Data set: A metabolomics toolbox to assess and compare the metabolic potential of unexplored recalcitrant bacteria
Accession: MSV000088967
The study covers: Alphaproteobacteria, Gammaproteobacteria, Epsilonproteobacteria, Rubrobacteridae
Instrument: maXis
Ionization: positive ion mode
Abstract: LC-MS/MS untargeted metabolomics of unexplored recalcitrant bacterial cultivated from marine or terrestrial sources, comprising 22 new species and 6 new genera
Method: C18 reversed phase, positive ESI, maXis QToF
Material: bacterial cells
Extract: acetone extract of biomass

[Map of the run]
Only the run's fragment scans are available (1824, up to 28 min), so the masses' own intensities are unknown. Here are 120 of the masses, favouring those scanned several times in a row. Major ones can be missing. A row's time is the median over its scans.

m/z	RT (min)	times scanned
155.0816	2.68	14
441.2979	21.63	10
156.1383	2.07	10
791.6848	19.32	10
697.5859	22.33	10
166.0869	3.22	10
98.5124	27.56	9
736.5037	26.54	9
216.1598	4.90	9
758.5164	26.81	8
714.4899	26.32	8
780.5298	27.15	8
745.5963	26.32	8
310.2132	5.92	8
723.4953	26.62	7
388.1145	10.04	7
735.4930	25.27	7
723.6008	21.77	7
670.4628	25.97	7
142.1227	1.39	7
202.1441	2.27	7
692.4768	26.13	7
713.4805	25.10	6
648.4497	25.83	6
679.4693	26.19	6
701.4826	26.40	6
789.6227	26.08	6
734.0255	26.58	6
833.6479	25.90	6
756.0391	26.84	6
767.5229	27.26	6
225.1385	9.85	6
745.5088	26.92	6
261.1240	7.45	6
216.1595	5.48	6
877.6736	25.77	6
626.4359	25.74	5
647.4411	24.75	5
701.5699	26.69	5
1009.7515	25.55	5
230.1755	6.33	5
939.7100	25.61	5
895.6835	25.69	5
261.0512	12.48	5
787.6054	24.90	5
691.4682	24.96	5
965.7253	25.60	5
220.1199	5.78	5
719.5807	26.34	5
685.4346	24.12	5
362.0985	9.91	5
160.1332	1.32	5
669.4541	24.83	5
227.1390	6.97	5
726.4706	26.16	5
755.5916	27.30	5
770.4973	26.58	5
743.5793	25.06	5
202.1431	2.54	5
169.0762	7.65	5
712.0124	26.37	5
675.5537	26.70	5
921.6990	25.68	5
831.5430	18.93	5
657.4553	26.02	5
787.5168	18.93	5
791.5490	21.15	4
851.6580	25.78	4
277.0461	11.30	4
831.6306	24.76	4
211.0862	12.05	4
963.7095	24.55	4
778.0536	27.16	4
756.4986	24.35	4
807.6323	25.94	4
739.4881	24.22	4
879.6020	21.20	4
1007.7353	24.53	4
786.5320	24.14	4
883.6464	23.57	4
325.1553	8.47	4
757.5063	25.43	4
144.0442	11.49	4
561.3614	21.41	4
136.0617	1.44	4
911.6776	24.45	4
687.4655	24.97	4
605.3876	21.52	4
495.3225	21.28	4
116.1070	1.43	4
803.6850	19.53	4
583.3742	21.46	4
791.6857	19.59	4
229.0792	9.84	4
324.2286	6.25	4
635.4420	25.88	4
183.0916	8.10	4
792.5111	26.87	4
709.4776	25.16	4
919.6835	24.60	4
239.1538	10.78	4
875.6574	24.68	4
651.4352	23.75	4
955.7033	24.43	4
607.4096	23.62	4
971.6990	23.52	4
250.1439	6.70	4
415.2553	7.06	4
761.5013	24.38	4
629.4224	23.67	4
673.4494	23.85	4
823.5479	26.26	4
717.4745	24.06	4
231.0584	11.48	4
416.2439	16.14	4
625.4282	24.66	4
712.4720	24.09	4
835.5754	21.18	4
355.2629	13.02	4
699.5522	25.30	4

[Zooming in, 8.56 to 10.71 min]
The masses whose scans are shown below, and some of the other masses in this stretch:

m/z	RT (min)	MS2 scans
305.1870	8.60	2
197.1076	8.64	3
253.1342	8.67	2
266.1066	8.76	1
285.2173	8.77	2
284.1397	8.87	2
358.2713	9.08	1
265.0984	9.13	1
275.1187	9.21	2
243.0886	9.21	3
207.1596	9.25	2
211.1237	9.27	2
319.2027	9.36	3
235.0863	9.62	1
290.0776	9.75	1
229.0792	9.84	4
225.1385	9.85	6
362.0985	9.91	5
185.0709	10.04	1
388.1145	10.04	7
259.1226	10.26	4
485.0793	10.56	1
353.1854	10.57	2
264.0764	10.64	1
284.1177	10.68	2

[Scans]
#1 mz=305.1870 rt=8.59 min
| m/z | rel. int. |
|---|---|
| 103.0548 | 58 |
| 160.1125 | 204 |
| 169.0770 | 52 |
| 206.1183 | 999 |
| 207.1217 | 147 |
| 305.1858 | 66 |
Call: Likely formula C17H24N2O3 ([M+H]+, ion C17H25N2O3+).
Fragment ions: 305.1858: C17H25N2O3+ precursor | 206.1183: C12H16NO2+ loss of C5H9NO | 160.1125: C11H14N+ loss of C6H11NO3 | 103.0548: C8H7+

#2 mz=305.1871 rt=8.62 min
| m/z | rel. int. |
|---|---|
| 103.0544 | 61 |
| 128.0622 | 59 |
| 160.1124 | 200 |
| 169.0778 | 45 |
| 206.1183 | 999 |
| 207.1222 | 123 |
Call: Likely formula C17H24N2O3 ([M+H]+, ion C17H25N2O3+).
Fragment ions: 206.1183: C12H16NO2+ loss of C5H9NO | 160.1124: C11H14N+ loss of C6H11NO3 | 103.0544: C8H7+

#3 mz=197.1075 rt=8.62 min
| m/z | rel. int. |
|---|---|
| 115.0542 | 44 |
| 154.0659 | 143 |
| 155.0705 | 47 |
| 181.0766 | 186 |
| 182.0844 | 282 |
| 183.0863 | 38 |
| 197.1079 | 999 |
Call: Likely formula C13H12N2 ([M+H]+, ion C13H13N2+).
Fragment ions: 197.1079: C13H13N2+ precursor | 182.0844: C12H10N2+• | 181.0766: C12H9N2+ loss of CH4 | 154.0659: C11H8N+ loss of C2H5N | 115.0542: C9H7+ loss of C4H6N2

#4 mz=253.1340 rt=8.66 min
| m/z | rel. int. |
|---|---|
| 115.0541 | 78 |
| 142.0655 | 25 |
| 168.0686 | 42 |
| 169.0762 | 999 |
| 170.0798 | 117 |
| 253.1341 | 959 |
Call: Likely formula C16H16N2O ([M+H]+, ion C16H17N2O+).
Fragment ions: 253.1341: C16H17N2O+ precursor | 169.0762: C11H9N2+ loss of C5H8O | 115.0541: C9H7+ loss of C7H10N2O

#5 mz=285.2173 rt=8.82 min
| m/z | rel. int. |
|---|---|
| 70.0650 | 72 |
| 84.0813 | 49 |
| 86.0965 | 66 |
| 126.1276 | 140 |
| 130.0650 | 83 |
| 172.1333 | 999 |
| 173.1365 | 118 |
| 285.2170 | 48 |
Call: Likely formula C15H28N2O3 ([M+H]+, ion C15H29N2O3+).
Fragment ions: 285.2170: C15H29N2O3+ precursor | 172.1333: C9H18NO2+ loss of C6H11NO | 130.0650: C9H8N+ | 126.1276: C8H16N+ loss of C7H13NO3 | 86.0965: C5H12N+ loss of C10H17NO3 | 84.0813: C5H10N+ | 70.0650: C4H8N+

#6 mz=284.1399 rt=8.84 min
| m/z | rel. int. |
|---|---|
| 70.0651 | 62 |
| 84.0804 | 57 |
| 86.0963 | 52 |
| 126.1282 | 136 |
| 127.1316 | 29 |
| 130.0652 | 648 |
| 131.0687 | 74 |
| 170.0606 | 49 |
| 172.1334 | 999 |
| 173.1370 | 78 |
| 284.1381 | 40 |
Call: Composition C16H18N3O2+; not identified further. Some main peaks are unassigned, so the spectrum may be mixed.

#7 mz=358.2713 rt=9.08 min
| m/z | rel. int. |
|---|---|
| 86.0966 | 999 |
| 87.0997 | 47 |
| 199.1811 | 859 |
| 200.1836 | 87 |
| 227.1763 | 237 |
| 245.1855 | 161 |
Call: Likely formula C18H35N3O4 ([M+H]+, ion C18H36N3O4+).
Fragment ions: 245.1855: C12H25N2O3+ loss of C6H11NO | 227.1763: C12H23N2O2+ loss of C6H13NO2 | 199.1811: C11H23N2O+ loss of C7H13NO3 | 86.0966: C5H12N+
Possible structures for C18H35N3O4 [M+H]+ (probability): Leu-leu-leu, CC(C)CC(N)C(=O)NC(CC(C)C)C(=O)NC(CC(C)C)C(=O)O 0.15 | Ile-Ile-Ile, CCC(C)C(N)C(=O)NC(C(=O)NC(C(=O)O)C(C)CC)C(C)CC 0.04 | other 0.81

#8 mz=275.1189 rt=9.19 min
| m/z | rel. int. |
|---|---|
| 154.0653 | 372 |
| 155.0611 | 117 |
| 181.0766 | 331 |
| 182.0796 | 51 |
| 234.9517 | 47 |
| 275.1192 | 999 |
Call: Likely formula C18H14N2O ([M+H]+, ion C18H15N2O+).
Fragment ions: 275.1192: C18H15N2O+ precursor | 181.0766: C12H9N2+ loss of C6H6O | 155.0611: C10H7N2+ loss of C8H8O | 154.0653: C11H8N+ loss of C7H7NO
Possible structures for C18H14N2O [M+H]+ (probability): Marinoquinoline D, Oc1ccc(Cc2nc3ccccc3c3cc[nH]c23)cc1 0.12 | Oc1ccc(Cc2nccc3c2[nH]c2ccccc23)cc1 (in silico) 0.06 | other 0.82

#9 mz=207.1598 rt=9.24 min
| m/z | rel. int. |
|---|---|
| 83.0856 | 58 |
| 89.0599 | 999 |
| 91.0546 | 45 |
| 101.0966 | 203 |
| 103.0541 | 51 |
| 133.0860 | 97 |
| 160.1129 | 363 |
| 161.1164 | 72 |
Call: [M+H]+ of C10H22O4: Triethylene glycol monobutyl ether, CCCCOCCOCCOCCO. Likely class: Organooxygen compounds.
Fragment ions: 133.0860: C6H13O3+ (piece *CCOCCOCCO) | 101.0966: C6H13O+ (piece *CCOCCCC) | 91.0546: C7H7+ | 89.0599: C4H9O2+ (piece *CCOCCO) | 83.0856: C6H11+
Possible structures for C10H22O4 [M+H]+ (probability): Triethylene glycol monobutyl ether, CCCCOCCOCCOCCO 0.93 | other 0.07

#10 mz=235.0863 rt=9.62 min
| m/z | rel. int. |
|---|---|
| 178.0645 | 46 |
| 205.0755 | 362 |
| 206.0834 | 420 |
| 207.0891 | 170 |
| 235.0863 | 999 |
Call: Likely formula C15H10N2O ([M+H]+, ion C15H11N2O+).
Fragment ions: 235.0863: C15H11N2O+ precursor | 206.0834: C14H10N2+• | 205.0755: C14H9N2+ loss of CH2O | 178.0645: C13H8N+ loss of C2H3NO
Possible structures for C15H10N2O [M+H]+ (probability): 1-(furan-3-yl)-9H-pyrido[3,4-b]indole, c1ccc2c(c1)[nH]c1c(-c3ccoc3)nccc12 0.08 | 2,10-dihydropyrrolo[2,3-a]carbazole-3-carbaldehyde, O=CC1=c2ccc3c([nH]c4ccccc43)c2=NC1 0.04 | 1-(furan-2-yl)-9H-pyrido[3,4-b]indole, c1coc(-c2nccc3c2[nH]c2ccccc23)c1 0.04 | other 0.84

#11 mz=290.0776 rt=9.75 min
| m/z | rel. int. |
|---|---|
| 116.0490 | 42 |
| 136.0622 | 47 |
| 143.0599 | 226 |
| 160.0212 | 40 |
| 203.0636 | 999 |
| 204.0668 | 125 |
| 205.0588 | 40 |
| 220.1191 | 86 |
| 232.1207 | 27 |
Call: Tentative composition C14H16N3S2+.
Fragment ions: 203.0636: C11H11N2S+ loss of C3H5NS | 143.0599: C9H7N2+ loss of C5H9NS2 | 116.0490: C8H6N+ loss of C6H10N2S2

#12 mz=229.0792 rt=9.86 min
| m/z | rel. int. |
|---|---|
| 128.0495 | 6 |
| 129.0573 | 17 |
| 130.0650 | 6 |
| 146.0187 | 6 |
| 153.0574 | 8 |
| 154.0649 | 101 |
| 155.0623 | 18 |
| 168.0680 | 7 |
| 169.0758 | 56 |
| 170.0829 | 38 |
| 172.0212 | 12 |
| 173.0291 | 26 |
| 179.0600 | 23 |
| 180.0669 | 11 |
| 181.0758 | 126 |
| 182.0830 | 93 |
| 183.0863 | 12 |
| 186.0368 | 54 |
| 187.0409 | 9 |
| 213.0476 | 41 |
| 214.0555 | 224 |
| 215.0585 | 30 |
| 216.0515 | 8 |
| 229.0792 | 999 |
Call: Likely formula C13H12N2S ([M+H]+, ion C13H13N2S+).
Fragment ions: 229.0792: C13H13N2S+ precursor | 214.0555: C12H10N2S+• | 213.0476: C12H9N2S+ loss of CH4 | 186.0368: C11H8NS+ loss of C2H5N | 182.0830: C12H10N2+• | 181.0758: C12H9N2+ loss of CH4S | 179.0600: C12H7N2+ | 173.0291: C10H7NS+• | 172.0212: C10H6NS+ loss of C3H7N | 170.0829: C11H10N2+• | 169.0758: C11H9N2+ loss of C2H4S | 154.0649: C11H8N+ loss of C2H5NS
Possible structures for C13H12N2S [M+H]+ (probability): 1-methyl-4-methylthio-beta-carboline, CSc1cnc(C)c2[nH]c3ccccc3c12 0.23 | other 0.77

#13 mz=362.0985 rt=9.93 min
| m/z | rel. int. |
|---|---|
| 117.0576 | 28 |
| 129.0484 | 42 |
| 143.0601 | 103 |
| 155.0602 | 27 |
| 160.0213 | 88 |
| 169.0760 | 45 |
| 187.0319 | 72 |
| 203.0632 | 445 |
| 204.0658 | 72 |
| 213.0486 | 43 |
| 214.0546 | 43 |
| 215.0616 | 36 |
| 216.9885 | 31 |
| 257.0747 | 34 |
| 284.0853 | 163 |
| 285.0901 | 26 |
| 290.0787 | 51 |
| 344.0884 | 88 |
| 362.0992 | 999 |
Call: Tentative composition C17H20N3O2S2+.
Fragment ions: 362.0992: C17H20N3O2S2+ precursor | 344.0884: C17H18N3OS2+ loss of H2O | 290.0787: C14H16N3S2+ loss of C3H4O2 | 284.0853: C15H14N3OS+ loss of C2H6OS | 257.0747: C14H13N2OS+ loss of C3H7NOS | 213.0486: C12H9N2S+ loss of C5H11NO2S | 203.0632: C11H11N2S+ loss of C6H9NO2S | 187.0319: C10H7N2S+ loss of C7H13NO2S | 169.0760: C11H9N2+ loss of C6H11NO2S2 | 160.0213: C9H6NS+ | 155.0602: C10H7N2+ | 143.0601: C9H7N2+ | 129.0484: C5H9N2S+

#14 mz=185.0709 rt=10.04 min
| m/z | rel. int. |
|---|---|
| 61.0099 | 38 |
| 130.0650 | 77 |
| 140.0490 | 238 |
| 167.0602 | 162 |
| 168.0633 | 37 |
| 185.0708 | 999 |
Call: Likely formula C11H8N2O ([M+H]+, ion C11H9N2O+).
Fragment ions: 185.0708: C11H9N2O+ precursor | 167.0602: C11H7N2+ loss of H2O | 140.0490: C10H6N+ loss of CH3NO | 130.0650: C9H8N+ loss of C2HNO

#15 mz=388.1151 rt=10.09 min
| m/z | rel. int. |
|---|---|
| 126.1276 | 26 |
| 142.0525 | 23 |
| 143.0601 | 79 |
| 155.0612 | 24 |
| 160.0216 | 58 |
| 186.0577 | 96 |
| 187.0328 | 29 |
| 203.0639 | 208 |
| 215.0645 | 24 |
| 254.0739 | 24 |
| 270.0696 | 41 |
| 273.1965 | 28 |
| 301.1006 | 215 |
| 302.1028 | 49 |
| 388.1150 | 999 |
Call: Ranked ion formulas (unconfirmed): C16H20F2N3O4S+ 0.63; C19H22N3O2S2+ 0.30. If right, neutral C16H19F2N3O4S, [M+H]+. Assuming C16H20F2N3O4S+: fragments: 160.0216 C9H6NS+, 143.0601 C9H7N2+, 126.1276 C8H16N+.

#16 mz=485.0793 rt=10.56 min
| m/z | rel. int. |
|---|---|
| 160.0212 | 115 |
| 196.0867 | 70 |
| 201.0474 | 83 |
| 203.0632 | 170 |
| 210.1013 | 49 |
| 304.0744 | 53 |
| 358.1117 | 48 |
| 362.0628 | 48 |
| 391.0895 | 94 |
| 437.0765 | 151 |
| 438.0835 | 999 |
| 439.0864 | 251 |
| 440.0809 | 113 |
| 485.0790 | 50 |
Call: Precursor loses CH4S to 437.0765. Ranked ion formulas (unconfirmed): C18H21N4O8S2+ 0.08.

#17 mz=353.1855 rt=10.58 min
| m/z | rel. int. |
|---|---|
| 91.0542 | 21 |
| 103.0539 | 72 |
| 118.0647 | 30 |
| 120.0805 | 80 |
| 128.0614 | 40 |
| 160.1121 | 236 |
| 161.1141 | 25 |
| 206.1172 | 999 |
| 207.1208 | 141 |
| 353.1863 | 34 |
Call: Likely formula C21H24N2O3 ([M+H]+, ion C21H25N2O3+).
Fragment ions: 353.1863: C21H25N2O3+ precursor | 206.1172: C12H16NO2+ loss of C9H9NO | 160.1121: C11H14N+ loss of C10H11NO3 | 120.0805: C8H10N+ | 103.0539: C8H7+
Possible structures for C21H24N2O3 [M+H]+ (probability): NC(Cc1ccccc1)C(=O)N1CCC(C(=O)O)(c2ccccc2)CC1 (in silico) 0.14 | CC1(C)NC(Cc2ccccc2)C(=O)N1C(Cc1ccccc1)C(=O)O 0.04 | other 0.82

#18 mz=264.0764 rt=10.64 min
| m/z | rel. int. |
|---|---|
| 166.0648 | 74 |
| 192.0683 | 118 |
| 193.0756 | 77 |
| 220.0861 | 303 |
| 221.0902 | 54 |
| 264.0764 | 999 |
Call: Tentative composition C15H10N3O2+.
Fragment ions: 264.0764: C15H10N3O2+ precursor | 220.0861: C14H10N3+ loss of CO2 | 193.0756: C13H9N2+ loss of C2HNO2 | 192.0683: C13H8N2+• | 166.0648: C12H8N+ loss of C3H2N2O2

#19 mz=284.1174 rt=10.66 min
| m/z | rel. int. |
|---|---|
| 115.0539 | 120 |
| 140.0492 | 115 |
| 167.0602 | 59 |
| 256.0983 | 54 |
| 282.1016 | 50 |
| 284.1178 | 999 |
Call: Likely formula C19H13N3 ([M+H]+, ion C19H14N3+).
Fragment ions: 284.1178: C19H14N3+ precursor | 256.0983: C18H12N2+• | 167.0602: C11H7N2+ loss of C8H7N | 140.0492: C10H6N+ loss of C9H8N2 | 115.0539: C9H7+ loss of C10H7N3
Possible structures for C19H13N3 [M+H]+ (probability): Eudistomin U, c1ccc2c(-c3nccc4c3[nH]c3ccccc34)c[nH]c2c1 0.41 | Marinoquinoline E, c1ccc2c(c1)nc(-c1c[nH]c3ccccc13)c1[nH]ccc12 0.11 | 4-(1H-indol-2-yl)-3H-pyrrolo[2,3-c]quinoline, c1ccc2[nH]c(-c3nc4ccccc4c4cc[nH]c34)cc2c1 0.04 | 2-(1H-indol-3-yl)-1H-perimidine, c1cc2c3c(cccc3c1)NC(c1c[nH]c3ccccc13)=N2 0.04 | other 0.40

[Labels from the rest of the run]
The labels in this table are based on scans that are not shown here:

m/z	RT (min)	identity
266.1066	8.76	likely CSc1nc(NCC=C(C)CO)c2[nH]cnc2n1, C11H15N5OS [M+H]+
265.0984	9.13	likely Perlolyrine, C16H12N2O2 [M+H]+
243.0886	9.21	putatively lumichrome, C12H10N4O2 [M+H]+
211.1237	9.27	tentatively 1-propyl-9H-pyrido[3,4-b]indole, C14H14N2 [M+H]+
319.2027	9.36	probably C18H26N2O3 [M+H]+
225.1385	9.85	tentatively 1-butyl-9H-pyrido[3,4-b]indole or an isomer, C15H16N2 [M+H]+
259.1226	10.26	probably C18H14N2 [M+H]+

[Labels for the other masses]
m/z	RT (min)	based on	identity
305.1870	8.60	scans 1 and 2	probably C17H24N2O3 [M+H]+
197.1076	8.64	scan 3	probably C13H12N2 [M+H]+
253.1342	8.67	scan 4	probably C16H16N2O [M+H]+
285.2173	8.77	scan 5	probably C15H28N2O3 [M+H]+
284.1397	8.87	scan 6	probably C16H18N3O2+ (the spectrum may be mixed)
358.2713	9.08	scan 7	probably C18H35N3O4 [M+H]+
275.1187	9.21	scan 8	probably C18H14N2O [M+H]+
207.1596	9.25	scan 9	Triethylene glycol monobutyl ether, C10H22O4 [M+H]+, usually a lab contaminant
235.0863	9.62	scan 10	probably C15H10N2O [M+H]+
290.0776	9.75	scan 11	tentatively C14H16N3S2+
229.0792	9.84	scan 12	probably C13H12N2S [M+H]+
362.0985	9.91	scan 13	tentatively C17H20N3O2S2+
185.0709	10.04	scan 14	probably C11H8N2O [M+H]+
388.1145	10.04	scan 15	not assigned
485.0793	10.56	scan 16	not assigned
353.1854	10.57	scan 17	probably C21H24N2O3 [M+H]+
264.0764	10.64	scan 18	tentatively C15H10N3O2+
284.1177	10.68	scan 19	probably C19H13N3 [M+H]+